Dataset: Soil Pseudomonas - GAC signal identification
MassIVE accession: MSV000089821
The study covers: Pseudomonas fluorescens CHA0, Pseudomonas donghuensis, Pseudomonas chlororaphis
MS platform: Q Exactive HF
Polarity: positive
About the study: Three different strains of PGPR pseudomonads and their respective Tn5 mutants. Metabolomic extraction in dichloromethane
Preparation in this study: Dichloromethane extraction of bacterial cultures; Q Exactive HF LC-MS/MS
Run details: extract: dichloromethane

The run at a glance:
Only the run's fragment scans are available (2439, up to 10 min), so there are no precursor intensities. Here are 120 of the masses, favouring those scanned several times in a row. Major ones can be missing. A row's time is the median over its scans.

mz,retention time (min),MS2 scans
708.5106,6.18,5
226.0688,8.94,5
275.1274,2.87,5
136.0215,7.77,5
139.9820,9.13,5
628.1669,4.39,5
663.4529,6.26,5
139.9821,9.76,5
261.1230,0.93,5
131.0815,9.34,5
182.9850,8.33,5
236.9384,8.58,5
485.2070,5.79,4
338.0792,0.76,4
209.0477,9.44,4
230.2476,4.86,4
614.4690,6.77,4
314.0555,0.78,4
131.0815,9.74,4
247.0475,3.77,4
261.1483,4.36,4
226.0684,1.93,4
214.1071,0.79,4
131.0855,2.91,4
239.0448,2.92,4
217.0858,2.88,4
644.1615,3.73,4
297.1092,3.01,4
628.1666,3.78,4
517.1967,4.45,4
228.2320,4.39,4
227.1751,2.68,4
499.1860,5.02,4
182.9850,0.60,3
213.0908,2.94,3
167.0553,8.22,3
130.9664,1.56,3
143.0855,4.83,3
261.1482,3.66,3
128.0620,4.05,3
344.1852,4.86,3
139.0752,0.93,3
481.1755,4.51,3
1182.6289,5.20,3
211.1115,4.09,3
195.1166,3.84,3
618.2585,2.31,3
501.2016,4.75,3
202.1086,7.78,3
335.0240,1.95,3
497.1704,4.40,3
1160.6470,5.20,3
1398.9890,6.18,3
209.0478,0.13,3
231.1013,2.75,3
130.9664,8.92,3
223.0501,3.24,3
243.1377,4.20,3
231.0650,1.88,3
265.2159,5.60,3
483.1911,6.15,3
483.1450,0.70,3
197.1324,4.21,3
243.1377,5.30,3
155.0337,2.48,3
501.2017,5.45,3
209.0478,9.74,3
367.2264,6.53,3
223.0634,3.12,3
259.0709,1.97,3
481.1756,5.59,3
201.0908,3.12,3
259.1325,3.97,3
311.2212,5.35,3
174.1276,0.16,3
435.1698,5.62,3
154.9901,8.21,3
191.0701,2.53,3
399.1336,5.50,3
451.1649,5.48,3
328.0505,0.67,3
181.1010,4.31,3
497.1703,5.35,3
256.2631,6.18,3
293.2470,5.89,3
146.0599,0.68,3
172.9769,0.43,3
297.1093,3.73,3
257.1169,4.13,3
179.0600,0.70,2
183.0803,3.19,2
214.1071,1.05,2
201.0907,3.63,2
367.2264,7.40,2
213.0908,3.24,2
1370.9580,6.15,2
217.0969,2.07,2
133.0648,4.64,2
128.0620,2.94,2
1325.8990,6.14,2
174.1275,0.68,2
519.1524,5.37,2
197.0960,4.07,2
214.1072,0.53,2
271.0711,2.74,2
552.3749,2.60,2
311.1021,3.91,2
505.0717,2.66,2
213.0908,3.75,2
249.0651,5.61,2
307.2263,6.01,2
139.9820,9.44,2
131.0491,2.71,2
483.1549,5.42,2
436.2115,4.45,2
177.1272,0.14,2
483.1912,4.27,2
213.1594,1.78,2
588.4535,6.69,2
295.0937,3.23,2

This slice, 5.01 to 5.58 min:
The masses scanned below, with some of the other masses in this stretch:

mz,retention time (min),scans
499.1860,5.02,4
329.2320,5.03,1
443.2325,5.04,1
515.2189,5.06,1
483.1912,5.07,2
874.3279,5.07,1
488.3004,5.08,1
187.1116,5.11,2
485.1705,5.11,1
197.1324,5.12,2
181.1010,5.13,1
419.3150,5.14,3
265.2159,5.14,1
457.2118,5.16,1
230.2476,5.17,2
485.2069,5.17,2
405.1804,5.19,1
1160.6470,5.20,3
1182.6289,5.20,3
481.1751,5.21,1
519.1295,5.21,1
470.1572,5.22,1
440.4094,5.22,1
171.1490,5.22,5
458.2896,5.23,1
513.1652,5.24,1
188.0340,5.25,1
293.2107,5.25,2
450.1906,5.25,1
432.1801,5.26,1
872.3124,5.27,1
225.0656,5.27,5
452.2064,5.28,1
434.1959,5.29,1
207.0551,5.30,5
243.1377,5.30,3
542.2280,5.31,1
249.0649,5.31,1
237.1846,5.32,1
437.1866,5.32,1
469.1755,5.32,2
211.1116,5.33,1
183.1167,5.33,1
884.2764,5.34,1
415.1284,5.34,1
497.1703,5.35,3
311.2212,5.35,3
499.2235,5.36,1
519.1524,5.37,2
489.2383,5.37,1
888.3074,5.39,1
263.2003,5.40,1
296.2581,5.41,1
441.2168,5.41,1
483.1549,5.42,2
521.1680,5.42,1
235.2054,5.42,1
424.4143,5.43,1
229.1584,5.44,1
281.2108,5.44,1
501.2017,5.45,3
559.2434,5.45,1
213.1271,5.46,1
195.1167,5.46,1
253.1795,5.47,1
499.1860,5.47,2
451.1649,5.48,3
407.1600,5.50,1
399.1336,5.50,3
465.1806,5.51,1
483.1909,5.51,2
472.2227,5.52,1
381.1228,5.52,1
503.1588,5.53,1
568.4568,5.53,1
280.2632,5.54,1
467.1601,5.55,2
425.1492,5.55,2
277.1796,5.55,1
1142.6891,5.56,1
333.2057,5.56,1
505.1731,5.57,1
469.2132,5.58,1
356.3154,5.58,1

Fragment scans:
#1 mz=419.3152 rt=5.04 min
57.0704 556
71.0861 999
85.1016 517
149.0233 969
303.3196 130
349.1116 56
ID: C26H43O4+; most likely C26H42O4 as [M+H]+. No structure assigned. (p = 0.98). Likely class: Benzene and substituted derivatives.
Assigned peaks: 57.0704 C4H9+; 71.0861 C5H11+; 85.1016 C6H13+; 149.0233 C8H5O3+

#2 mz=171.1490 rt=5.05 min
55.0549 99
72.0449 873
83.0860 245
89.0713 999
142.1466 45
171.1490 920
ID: C9H19N2O+; most likely C9H18N2O as [M+H]+. No structure assigned. (p = 0.90).
Assigned peaks: 55.0549 C4H7+ (C5H12N2O lost); 72.0449 C3H6NO+ (C6H13N lost); 83.0860 C6H11+ (C3H8N2O lost); 89.0713 C3H9N2O+ (C6H10 lost); 171.1490 C9H19N2O+ (precursor)
Structure candidates for C9H18N2O [M+H]+, most likely first: 3-Cyclohexyl-1,1-dimethylurea, CN(C)C(=O)NC1CCCCC1, p=0.28; none of these, p=0.72

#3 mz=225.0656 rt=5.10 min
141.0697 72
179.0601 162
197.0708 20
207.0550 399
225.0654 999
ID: Composition C13H9N2O2+; not identified further. (p = 1.00). Likely class: Diazanaphthalenes.
Assigned peaks: 141.0697 C11H9+ (C2N2O2 lost); 179.0601 C12H7N2+ (CH2O2 lost); 197.0708 C12H9N2O+ (CO lost); 207.0550 C13H7N2O+ (H2O lost); 225.0654 C13H9N2O2+ (precursor)

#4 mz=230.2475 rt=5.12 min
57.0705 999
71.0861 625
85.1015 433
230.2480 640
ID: Composition C14H32NO+; not identified further. (p = 1.00).
Assigned peaks: 57.0705 C4H9+ (C10H23NO lost); 71.0861 C5H11+ (C9H21NO lost); 85.1015 C6H13+ (C8H19NO lost); 230.2480 C14H32NO+ (precursor)

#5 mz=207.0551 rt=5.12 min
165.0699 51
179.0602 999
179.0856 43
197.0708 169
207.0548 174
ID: Likely phenazine-1-carboxylic acid, O=C(O)c1cccc2nc3ccccc3nc12 (C13H8N2O2, [M+H-H2O]+). (p = 0.76). Likely class: Diazanaphthalenes. This scan alone may not settle the call.
Assigned peaks: 179.0602 C12H7N2+ (CO lost); 207.0548 C13H7N2O+ (precursor)
Structure candidates for C13H8N2O2 [M+H-H2O]+, most likely first: phenazine-1-carboxylic acid, O=C(O)c1cccc2nc3ccccc3nc12, p=0.76; phenazin-1-yl formate, O=COc1cccc2nc3ccccc3nc12, p=0.04; none of these, p=0.20

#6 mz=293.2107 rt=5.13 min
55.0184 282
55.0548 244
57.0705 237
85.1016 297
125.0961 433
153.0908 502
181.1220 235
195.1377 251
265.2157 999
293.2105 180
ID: Composition C18H29O3+; not identified further. (p = 0.97).
Assigned peaks: 55.0184 C3H3O+; 55.0548 C4H7+; 57.0705 C4H9+; 85.1016 C6H13+; 125.0961 C8H13O+ (C10H16O2 lost); 153.0908 C9H13O2+ (C9H16O lost); 181.1220 C11H17O2+ (C7H12O lost); 195.1377 C12H19O2+ (C6H10O lost); 265.2157 C17H29O2+ (CO lost); 293.2105 C18H29O3+ (precursor)

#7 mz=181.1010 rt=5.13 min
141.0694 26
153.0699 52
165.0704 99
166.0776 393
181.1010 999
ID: Composition C14H13+; not identified further. (p = 1.00).
Assigned peaks: 141.0694 C11H9+ (C3H4 lost); 153.0699 C12H9+ (C2H4 lost); 165.0704 C13H9+ (CH4 lost); 166.0776 C13H10+•; 181.1010 C14H13+ (precursor)

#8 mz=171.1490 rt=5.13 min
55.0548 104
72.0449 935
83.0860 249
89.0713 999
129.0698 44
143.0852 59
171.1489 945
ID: C9H19N2O+; most likely C9H18N2O as [M+H]+. No structure assigned. (p = 0.90).
Assigned peaks: 55.0548 C4H7+ (C5H12N2O lost); 72.0449 C3H6NO+ (C6H13N lost); 83.0860 C6H11+ (C3H8N2O lost); 89.0713 C3H9N2O+ (C6H10 lost); 171.1489 C9H19N2O+ (precursor)
Structure candidates for C9H18N2O [M+H]+, most likely first: 3-Cyclohexyl-1,1-dimethylurea, CN(C)C(=O)NC1CCCCC1, p=0.28; none of these, p=0.72

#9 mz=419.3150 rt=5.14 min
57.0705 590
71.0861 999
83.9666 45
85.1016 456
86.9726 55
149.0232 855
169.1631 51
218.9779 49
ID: C26H43O4+; most likely C26H42O4 as [M+H]+. No structure assigned. (p = 0.97). Likely class: Benzene and substituted derivatives.
Assigned peaks: 57.0705 C4H9+; 71.0861 C5H11+; 85.1016 C6H13+; 149.0232 C8H5O3+

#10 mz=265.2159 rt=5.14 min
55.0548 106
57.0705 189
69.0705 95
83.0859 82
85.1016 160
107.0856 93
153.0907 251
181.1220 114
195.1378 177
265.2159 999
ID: Composition C17H29O2+; not identified further. (p = 0.99).
Assigned peaks: 55.0548 C4H7+; 57.0705 C4H9+; 69.0705 C5H9+ (C12H20O2 lost); 83.0859 C6H11+ (C11H18O2 lost); 85.1016 C6H13+ (C11H16O2 lost); 107.0856 C8H11+ (C9H18O2 lost); 153.0907 C9H13O2+ (C8H16 lost); 181.1220 C11H17O2+ (C6H12 lost); 195.1378 C12H19O2+ (C5H10 lost); 265.2159 C17H29O2+ (precursor)

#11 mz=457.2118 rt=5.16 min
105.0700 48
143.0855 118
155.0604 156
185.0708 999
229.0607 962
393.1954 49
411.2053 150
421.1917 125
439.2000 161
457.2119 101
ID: C28H29N2O4+; most likely C28H28N2O4 as [M+H]+. No structure assigned. (p = 0.71).
Assigned peaks: 105.0700 C8H9+; 143.0855 C11H11+; 155.0604 C10H7N2+; 185.0708 C11H9N2O+; 229.0607 C12H9N2O3+; 393.1954 C27H25N2O+ (CH2O2 + H2O lost); 421.1917 C28H25N2O2+ (2 H2O lost); 457.2119 C28H29N2O4+ (precursor)

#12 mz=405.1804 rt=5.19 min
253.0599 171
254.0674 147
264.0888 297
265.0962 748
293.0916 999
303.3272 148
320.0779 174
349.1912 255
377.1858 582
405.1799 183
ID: Composition C24H25N2O4+; not identified further. (p = 0.93).
Assigned peaks: 264.0888 C16H12N2O2+•; 293.0916 C17H13N2O3+ (C7H12O lost); 349.1912 C22H25N2O2+ (C2O2 lost); 377.1858 C23H25N2O3+ (CO lost); 405.1799 C24H25N2O4+ (precursor)

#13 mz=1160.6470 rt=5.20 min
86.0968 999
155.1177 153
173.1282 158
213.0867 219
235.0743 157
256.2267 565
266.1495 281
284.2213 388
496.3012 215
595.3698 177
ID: Fragments with one fitting formula: 173.1282 C8H17N2O2+, 155.1177 C8H15N2O+, 86.0968 C5H12N+. Commonly read as 86.0968 (leucine or isoleucine immonium), though other structures fit.

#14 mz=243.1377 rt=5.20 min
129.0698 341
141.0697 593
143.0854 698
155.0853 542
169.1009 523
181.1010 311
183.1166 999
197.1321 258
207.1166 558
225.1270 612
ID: Composition C16H19O2+; not identified further. (p = 1.00).
Assigned peaks: 129.0698 C10H9+ (C6H10O2 lost); 141.0697 C11H9+ (C5H10O2 lost); 143.0854 C11H11+ (C5H8O2 lost); 155.0853 C12H11+ (C4H8O2 lost); 169.1009 C13H13+ (C3H6O2 lost); 181.1010 C14H13+ (C2H6O2 lost); 183.1166 C14H15+ (C2H4O2 lost); 197.1321 C15H17+ (CH2O2 lost); 207.1166 C16H15+ (2 H2O lost); 225.1270 C16H17O+ (H2O lost)
Structure candidates, most likely first: 6-[2-[(E)-3-hydroxybut-1-enyl]phenyl]hex-5-enoic acid, CC(O)C=Cc1ccccc1C=CCCCC(=O)O as [M+H-H2O]+, p=0.21; O=C1CCC2(O1)C1CCC2Cc2ccccc2C1 as [M+H]+, p=0.04; O=C(O)CCC1(O)C2CCC1Cc1ccccc1C2 as [M+H-H2O]+, p=0.03; none of these, p=0.72

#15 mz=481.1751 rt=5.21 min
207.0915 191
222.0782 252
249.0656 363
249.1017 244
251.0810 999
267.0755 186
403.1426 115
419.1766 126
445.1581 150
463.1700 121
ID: Ion formula probably C29H25N2O5+. (p = 0.57).
Assigned peaks: 207.0915 C14H11N2+; 222.0782 C14H10N2O+•; 249.0656 C15H9N2O2+; 249.1017 C16H13N2O+; 251.0810 C15H11N2O2+; 403.1426 C24H21NO5+•; 419.1766 C28H23N2O2+ (CH2O3 lost)

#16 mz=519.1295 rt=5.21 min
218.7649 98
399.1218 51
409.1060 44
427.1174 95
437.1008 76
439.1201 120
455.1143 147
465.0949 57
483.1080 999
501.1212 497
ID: Formula only (level 4): C20H20FN8O6P, [M+H]+.
Assigned peaks: 455.1143 C19H17FN8O3P+ (CH2O2 + H2O lost); 483.1080 C20H17FN8O4P+ (2 H2O lost); 501.1212 C20H19FN8O5P+ (H2O lost)

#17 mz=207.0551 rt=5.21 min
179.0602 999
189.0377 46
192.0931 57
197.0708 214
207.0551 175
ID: Likely phenazine-1-carboxylic acid, O=C(O)c1cccc2nc3ccccc3nc12 (C13H8N2O2, [M+H-H2O]+). This scan alone may not settle the call. (p = 0.90).
Assigned peaks: 179.0602 C12H7N2+ (CO lost); 207.0551 C13H7N2O+ (precursor)
Structure candidates for C13H8N2O2 [M+H-H2O]+, most likely first: phenazine-1-carboxylic acid, O=C(O)c1cccc2nc3ccccc3nc12, p=0.90; none of these, p=0.10

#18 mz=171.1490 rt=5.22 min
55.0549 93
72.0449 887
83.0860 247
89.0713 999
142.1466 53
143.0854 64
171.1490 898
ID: C9H19N2O+; most likely C9H18N2O as [M+H]+. No structure assigned. (p = 0.90).
Assigned peaks: 55.0549 C4H7+ (C5H12N2O lost); 72.0449 C3H6NO+ (C6H13N lost); 83.0860 C6H11+ (C3H8N2O lost); 89.0713 C3H9N2O+ (C6H10 lost); 171.1490 C9H19N2O+ (precursor)
Structure candidates for C9H18N2O [M+H]+, most likely first: 3-Cyclohexyl-1,1-dimethylurea, CN(C)C(=O)NC1CCCCC1, p=0.28; none of these, p=0.72

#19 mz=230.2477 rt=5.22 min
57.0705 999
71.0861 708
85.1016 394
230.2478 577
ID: Composition C14H32NO+; not identified further. (p = 1.00).
Assigned peaks: 57.0705 C4H9+ (C10H23NO lost); 71.0861 C5H11+ (C9H21NO lost); 85.1016 C6H13+ (C8H19NO lost); 230.2478 C14H32NO+ (precursor)

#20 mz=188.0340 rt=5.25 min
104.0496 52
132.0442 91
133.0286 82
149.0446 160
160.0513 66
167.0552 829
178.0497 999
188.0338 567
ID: Fragments with one fitting formula: 132.0442 C8H6NO+.

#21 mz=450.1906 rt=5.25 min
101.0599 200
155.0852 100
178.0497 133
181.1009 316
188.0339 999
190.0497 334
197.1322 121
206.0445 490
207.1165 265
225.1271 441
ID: Composition C26H28NO6+; not identified further. (p = 0.95).
Assigned peaks: 101.0599 C5H9O2+; 155.0852 C12H11+; 178.0497 C9H8NO3+; 181.1009 C14H13+; 188.0339 C10H6NO3+; 190.0497 C10H8NO3+; 197.1322 C15H17+; 206.0445 C10H8NO4+; 207.1165 C16H15+; 225.1271 C16H17O+

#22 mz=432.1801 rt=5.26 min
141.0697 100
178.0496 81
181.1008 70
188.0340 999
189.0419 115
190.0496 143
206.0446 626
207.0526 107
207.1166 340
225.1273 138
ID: Ion formula probably C26H26NO5+. Another ion of the same compound would help confirm this. (p = 0.89).
Assigned peaks: 141.0697 C11H9+; 178.0496 C9H8NO3+; 181.1008 C14H13+; 188.0340 C10H6NO3+; 189.0419 C10H7NO3+•; 190.0496 C10H8NO3+; 206.0446 C10H8NO4+; 207.0526 C10H9NO4+•; 207.1166 C16H15+; 225.1273 C16H17O+

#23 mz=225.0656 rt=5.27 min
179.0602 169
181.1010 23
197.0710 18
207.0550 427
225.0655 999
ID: Likely phenazine-1-carboxylic acid, O=C(O)c1cccc2nc3ccccc3nc12 (C13H8N2O2, [M+H]+). (p = 0.90). Likely class: Diazanaphthalenes.
Assigned peaks: 179.0602 C12H7N2+ (CH2O2 lost); 197.0710 C12H9N2O+ (CO lost); 207.0550 C13H7N2O+ (H2O lost); 225.0655 C13H9N2O2+ (precursor)
Structure candidates for C13H8N2O2 [M+H]+, most likely first: phenazine-1-carboxylic acid, O=C(O)c1cccc2nc3ccccc3nc12, p=0.90; none of these, p=0.10

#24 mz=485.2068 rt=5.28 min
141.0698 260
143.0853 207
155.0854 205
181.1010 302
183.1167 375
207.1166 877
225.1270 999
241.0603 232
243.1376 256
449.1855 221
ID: Ion formula probably C29H29N2O5+. (p = 0.65).
Assigned peaks: 141.0698 C11H9+; 143.0853 C11H11+; 155.0854 C12H11+; 181.1010 C14H13+; 183.1167 C14H15+; 207.1166 C16H15+; 225.1270 C16H17O+; 241.0603 C13H9N2O3+; 243.1376 C16H19O2+; 449.1855 C29H25N2O3+ (2 H2O lost)

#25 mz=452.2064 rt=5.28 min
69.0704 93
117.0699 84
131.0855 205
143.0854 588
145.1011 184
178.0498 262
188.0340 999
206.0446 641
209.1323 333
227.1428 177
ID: C26H30NO6+; most likely C26H29NO6 as [M+H]+. No structure assigned. (p = 0.76).
Assigned peaks: 69.0704 C5H9+; 117.0699 C9H9+; 131.0855 C10H11+; 143.0854 C11H11+; 145.1011 C11H13+; 178.0498 C9H8NO3+; 188.0340 C10H6NO3+; 206.0446 C10H8NO4+; 209.1323 C16H17+; 227.1428 C16H19O+

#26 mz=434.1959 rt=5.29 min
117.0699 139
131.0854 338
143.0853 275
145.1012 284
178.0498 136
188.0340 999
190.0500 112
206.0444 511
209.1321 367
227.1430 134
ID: Appears at about the same time as scan 25, and together they fit one molecule, C26H29NO6, as [M+H]+ there and [M+H-H2O]+ here. So this ion is probably C26H28NO5+.
Assigned peaks: 117.0699 C9H9+; 131.0854 C10H11+; 143.0853 C11H11+; 145.1012 C11H13+; 178.0498 C9H8NO3+; 188.0340 C10H6NO3+; 190.0500 C10H8NO3+; 206.0444 C10H8NO4+; 209.1321 C16H17+; 227.1430 C16H19O+

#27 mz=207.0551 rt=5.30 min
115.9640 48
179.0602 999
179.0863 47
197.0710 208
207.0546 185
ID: Likely phenazine-1-carboxylic acid, O=C(O)c1cccc2nc3ccccc3nc12 (C13H8N2O2, [M+H-H2O]+). (p = 0.76). Likely class: Diazanaphthalenes. This scan alone may not settle the call.
Assigned peaks: 179.0602 C12H7N2+ (CO lost); 207.0546 C13H7N2O+ (precursor)
Structure candidates for C13H8N2O2 [M+H-H2O]+, most likely first: phenazine-1-carboxylic acid, O=C(O)c1cccc2nc3ccccc3nc12, p=0.76; phenazin-1-yl formate, O=COc1cccc2nc3ccccc3nc12, p=0.04; none of these, p=0.20

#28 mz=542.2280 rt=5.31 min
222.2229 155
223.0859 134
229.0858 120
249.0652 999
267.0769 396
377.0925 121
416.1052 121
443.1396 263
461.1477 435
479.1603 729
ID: Composition C31H32N3O6+; not identified further. Another ion of the same compound would help confirm this. (p = 0.91).
Assigned peaks: 223.0859 C14H11N2O+; 229.0858 C14H13O3+; 249.0652 C15H9N2O2+; 267.0769 C15H11N2O3+; 416.1052 C28H16O4+•; 443.1396 C29H19N2O3+; 479.1603 C29H23N2O5+

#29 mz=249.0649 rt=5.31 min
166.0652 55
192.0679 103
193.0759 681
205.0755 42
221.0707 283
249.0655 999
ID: Reads as calcium adduct ion (CaC9H13N4O2+). (p = 0.64)

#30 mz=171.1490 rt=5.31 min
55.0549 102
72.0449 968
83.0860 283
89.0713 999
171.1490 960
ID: C9H19N2O+; most likely C9H18N2O as [M+H]+. No structure assigned. (p = 0.90).
Assigned peaks: 55.0549 C4H7+ (C5H12N2O lost); 72.0449 C3H6NO+ (C6H13N lost); 83.0860 C6H11+ (C3H8N2O lost); 89.0713 C3H9N2O+ (C6H10 lost); 171.1490 C9H19N2O+ (precursor)
Structure candidates for C9H18N2O [M+H]+, most likely first: 3-Cyclohexyl-1,1-dimethylurea, CN(C)C(=O)NC1CCCCC1, p=0.28; none of these, p=0.72

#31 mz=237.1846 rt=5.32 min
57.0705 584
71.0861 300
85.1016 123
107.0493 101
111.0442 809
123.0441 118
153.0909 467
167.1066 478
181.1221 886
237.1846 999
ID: C15H25O2+; most likely C15H24O2 as [M+H]+. No structure assigned. (p = 0.97).
Assigned peaks: 57.0705 C4H9+ (C11H16O2 lost); 71.0861 C5H11+ (C10H14O2 lost); 85.1016 C6H13+ (C9H12O2 lost); 107.0493 C7H7O+ (C8H18O lost); 111.0442 C6H7O2+ (C9H18 lost); 123.0441 C7H7O2+ (C8H18 lost); 153.0909 C9H13O2+ (C6H12 lost); 167.1066 C10H15O2+ (C5H10 lost); 181.1221 C11H17O2+ (C4H8 lost); 237.1846 C15H25O2+ (precursor)

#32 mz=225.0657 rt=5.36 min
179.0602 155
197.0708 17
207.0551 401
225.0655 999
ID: Likely phenazine-1-carboxylic acid, O=C(O)c1cccc2nc3ccccc3nc12 (C13H8N2O2, [M+H]+). (p = 0.90). Likely class: Diazanaphthalenes.
Assigned peaks: 179.0602 C12H7N2+ (CH2O2 lost); 197.0708 C12H9N2O+ (CO lost); 207.0551 C13H7N2O+ (H2O lost); 225.0655 C13H9N2O2+ (precursor)
Structure candidates for C13H8N2O2 [M+H]+, most likely first: phenazine-1-carboxylic acid, O=C(O)c1cccc2nc3ccccc3nc12, p=0.90; none of these, p=0.10

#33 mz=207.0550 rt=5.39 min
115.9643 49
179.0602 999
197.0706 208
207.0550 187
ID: Likely phenazine-1-carboxylic acid, O=C(O)c1cccc2nc3ccccc3nc12 (C13H8N2O2, [M+H-H2O]+). This scan alone may not settle the call. (p = 0.79).
Assigned peaks: 179.0602 C12H7N2+ (CO lost); 207.0550 C13H7N2O+ (precursor)
Structure candidates for C13H8N2O2 [M+H-H2O]+, most likely first: phenazine-1-carboxylic acid, O=C(O)c1cccc2nc3ccccc3nc12, p=0.79; none of these, p=0.21

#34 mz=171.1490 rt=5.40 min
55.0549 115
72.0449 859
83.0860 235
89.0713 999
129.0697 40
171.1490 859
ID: C9H19N2O+; most likely C9H18N2O as [M+H]+. No structure assigned. (p = 0.90).
Assigned peaks: 55.0549 C4H7+ (C5H12N2O lost); 72.0449 C3H6NO+ (C6H13N lost); 83.0860 C6H11+ (C3H8N2O lost); 89.0713 C3H9N2O+ (C6H10 lost); 171.1490 C9H19N2O+ (precursor)
Structure candidates for C9H18N2O [M+H]+, most likely first: 3-Cyclohexyl-1,1-dimethylurea, CN(C)C(=O)NC1CCCCC1, p=0.28; none of these, p=0.72

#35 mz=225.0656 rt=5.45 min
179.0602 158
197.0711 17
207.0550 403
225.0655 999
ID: Likely phenazine-1-carboxylic acid, O=C(O)c1cccc2nc3ccccc3nc12 (C13H8N2O2, [M+H]+). (p = 0.90). Likely class: Diazanaphthalenes.
Assigned peaks: 179.0602 C12H7N2+ (CH2O2 lost); 197.0711 C12H9N2O+ (CO lost); 207.0550 C13H7N2O+ (H2O lost); 225.0655 C13H9N2O2+ (precursor)
Structure candidates for C13H8N2O2 [M+H]+, most likely first: phenazine-1-carboxylic acid, O=C(O)c1cccc2nc3ccccc3nc12, p=0.90; none of these, p=0.10

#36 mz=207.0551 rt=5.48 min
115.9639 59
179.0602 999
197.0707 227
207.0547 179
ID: Likely phenazine-1-carboxylic acid, O=C(O)c1cccc2nc3ccccc3nc12 (C13H8N2O2, [M+H-H2O]+). This scan alone may not settle the call. (p = 0.79).
Assigned peaks: 179.0602 C12H7N2+ (CO lost); 207.0547 C13H7N2O+ (precursor)
Structure candidates for C13H8N2O2 [M+H-H2O]+, most likely first: phenazine-1-carboxylic acid, O=C(O)c1cccc2nc3ccccc3nc12, p=0.79; none of these, p=0.21

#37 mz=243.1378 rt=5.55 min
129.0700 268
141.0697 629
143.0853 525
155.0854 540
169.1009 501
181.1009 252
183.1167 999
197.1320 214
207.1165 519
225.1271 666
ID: Composition C16H19O2+; not identified further. (p = 1.00).
Assigned peaks: 129.0700 C10H9+ (C6H10O2 lost); 141.0697 C11H9+ (C5H10O2 lost); 143.0853 C11H11+ (C5H8O2 lost); 155.0854 C12H11+ (C4H8O2 lost); 169.1009 C13H13+ (C3H6O2 lost); 181.1009 C14H13+ (C2H6O2 lost); 183.1167 C14H15+ (C2H4O2 lost); 197.1320 C15H17+ (CH2O2 lost); 207.1165 C16H15+ (2 H2O lost); 225.1271 C16H17O+ (H2O lost)
Structure candidates, most likely first: 6-[2-[(E)-3-hydroxybut-1-enyl]phenyl]hex-5-enoic acid, CC(O)C=Cc1ccccc1C=CCCCC(=O)O as [M+H-H2O]+, p=0.21; O=C1CCC2(O1)C1CCC2Cc2ccccc2C1 as [M+H]+, p=0.04; O=C(O)CCC1(O)C2CCC1Cc1ccccc1C2 as [M+H-H2O]+, p=0.03; none of these, p=0.72

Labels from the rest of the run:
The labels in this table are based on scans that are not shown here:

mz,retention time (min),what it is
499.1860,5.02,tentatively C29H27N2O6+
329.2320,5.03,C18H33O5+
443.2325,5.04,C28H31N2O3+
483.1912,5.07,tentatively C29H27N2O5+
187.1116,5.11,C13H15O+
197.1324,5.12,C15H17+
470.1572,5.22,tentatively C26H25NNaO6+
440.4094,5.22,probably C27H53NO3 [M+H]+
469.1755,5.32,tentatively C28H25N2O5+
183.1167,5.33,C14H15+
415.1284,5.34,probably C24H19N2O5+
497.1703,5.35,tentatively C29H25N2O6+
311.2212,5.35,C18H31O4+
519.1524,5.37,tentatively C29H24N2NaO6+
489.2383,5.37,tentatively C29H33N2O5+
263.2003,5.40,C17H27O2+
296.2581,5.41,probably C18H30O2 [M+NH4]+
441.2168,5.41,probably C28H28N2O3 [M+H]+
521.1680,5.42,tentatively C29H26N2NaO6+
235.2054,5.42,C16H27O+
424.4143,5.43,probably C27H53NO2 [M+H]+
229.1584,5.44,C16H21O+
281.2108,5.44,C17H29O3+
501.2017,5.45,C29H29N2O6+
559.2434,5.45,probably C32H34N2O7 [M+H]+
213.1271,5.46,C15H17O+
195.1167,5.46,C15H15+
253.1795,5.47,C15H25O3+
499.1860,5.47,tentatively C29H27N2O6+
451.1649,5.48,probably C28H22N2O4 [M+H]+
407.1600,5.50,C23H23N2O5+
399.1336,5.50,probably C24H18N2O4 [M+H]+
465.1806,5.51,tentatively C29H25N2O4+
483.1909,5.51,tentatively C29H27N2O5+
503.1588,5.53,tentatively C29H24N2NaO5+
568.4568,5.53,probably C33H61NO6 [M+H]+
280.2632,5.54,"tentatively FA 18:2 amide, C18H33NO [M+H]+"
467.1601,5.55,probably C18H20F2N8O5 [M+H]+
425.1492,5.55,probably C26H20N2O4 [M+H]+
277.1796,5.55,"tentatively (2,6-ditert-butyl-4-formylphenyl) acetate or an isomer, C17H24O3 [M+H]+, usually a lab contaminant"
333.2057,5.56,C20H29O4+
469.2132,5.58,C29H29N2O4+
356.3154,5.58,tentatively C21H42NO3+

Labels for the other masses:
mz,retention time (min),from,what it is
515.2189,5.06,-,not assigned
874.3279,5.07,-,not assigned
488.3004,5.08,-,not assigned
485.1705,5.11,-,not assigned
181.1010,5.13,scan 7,C14H13+
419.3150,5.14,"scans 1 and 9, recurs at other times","probably C26H42O4 [M+H]+ (perhaps background, or a peak's tail)"
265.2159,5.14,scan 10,C17H29O2+
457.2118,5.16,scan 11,probably C28H28N2O4 [M+H]+
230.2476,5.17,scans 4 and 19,C14H32NO+
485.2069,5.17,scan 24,tentatively C29H29N2O5+
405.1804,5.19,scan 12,C24H25N2O4+
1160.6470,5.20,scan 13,not assigned
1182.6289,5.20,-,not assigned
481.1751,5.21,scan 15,tentatively C29H25N2O5+
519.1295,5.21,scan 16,probably C20H20FN8O6P [M+H]+
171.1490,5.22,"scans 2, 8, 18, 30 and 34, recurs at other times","probably C9H18N2O [M+H]+ (perhaps background, or a peak's tail)"
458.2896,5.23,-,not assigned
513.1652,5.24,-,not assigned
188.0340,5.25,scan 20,not assigned
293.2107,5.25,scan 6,C18H29O3+
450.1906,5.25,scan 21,C26H28NO6+
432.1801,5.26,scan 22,tentatively C26H26NO5+
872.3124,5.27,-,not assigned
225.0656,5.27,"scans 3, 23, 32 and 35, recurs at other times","likely phenazine-1-carboxylic acid, C13H8N2O2 [M+H]+ (perhaps background, or a peak's tail)"
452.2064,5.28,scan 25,probably C26H29NO6 [M+H]+
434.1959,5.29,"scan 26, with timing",probably [M+H-H2O]+ of the molecule that gives 452.2064 (C26H29NO6)
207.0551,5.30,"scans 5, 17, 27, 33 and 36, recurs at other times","likely phenazine-1-carboxylic acid, C13H8N2O2 [M+H-H2O]+ (perhaps background, or a peak's tail)"
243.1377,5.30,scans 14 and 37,C16H19O2+
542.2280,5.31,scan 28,probably C31H32N3O6+
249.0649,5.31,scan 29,probably a calcium adduct ion
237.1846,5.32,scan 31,probably C15H24O2 [M+H]+
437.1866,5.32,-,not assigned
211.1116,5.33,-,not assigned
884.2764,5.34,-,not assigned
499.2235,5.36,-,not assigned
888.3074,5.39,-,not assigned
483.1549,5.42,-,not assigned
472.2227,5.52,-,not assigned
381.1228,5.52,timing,probably [M+H-H2O]+ of the molecule that gives 399.1336 (C24H18N2O4)
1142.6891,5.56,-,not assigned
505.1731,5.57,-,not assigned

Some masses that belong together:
- At 5.28 min, 2 masses probably come from one molecule, C26H29NO6: 452.2064 [M+H]+ and 434.1959 [M+H-H2O]+.
- At 5.50 min, 2 masses probably come from one molecule, C24H18N2O4: 399.1336 [M+H]+ and 381.1228 [M+H-H2O]+.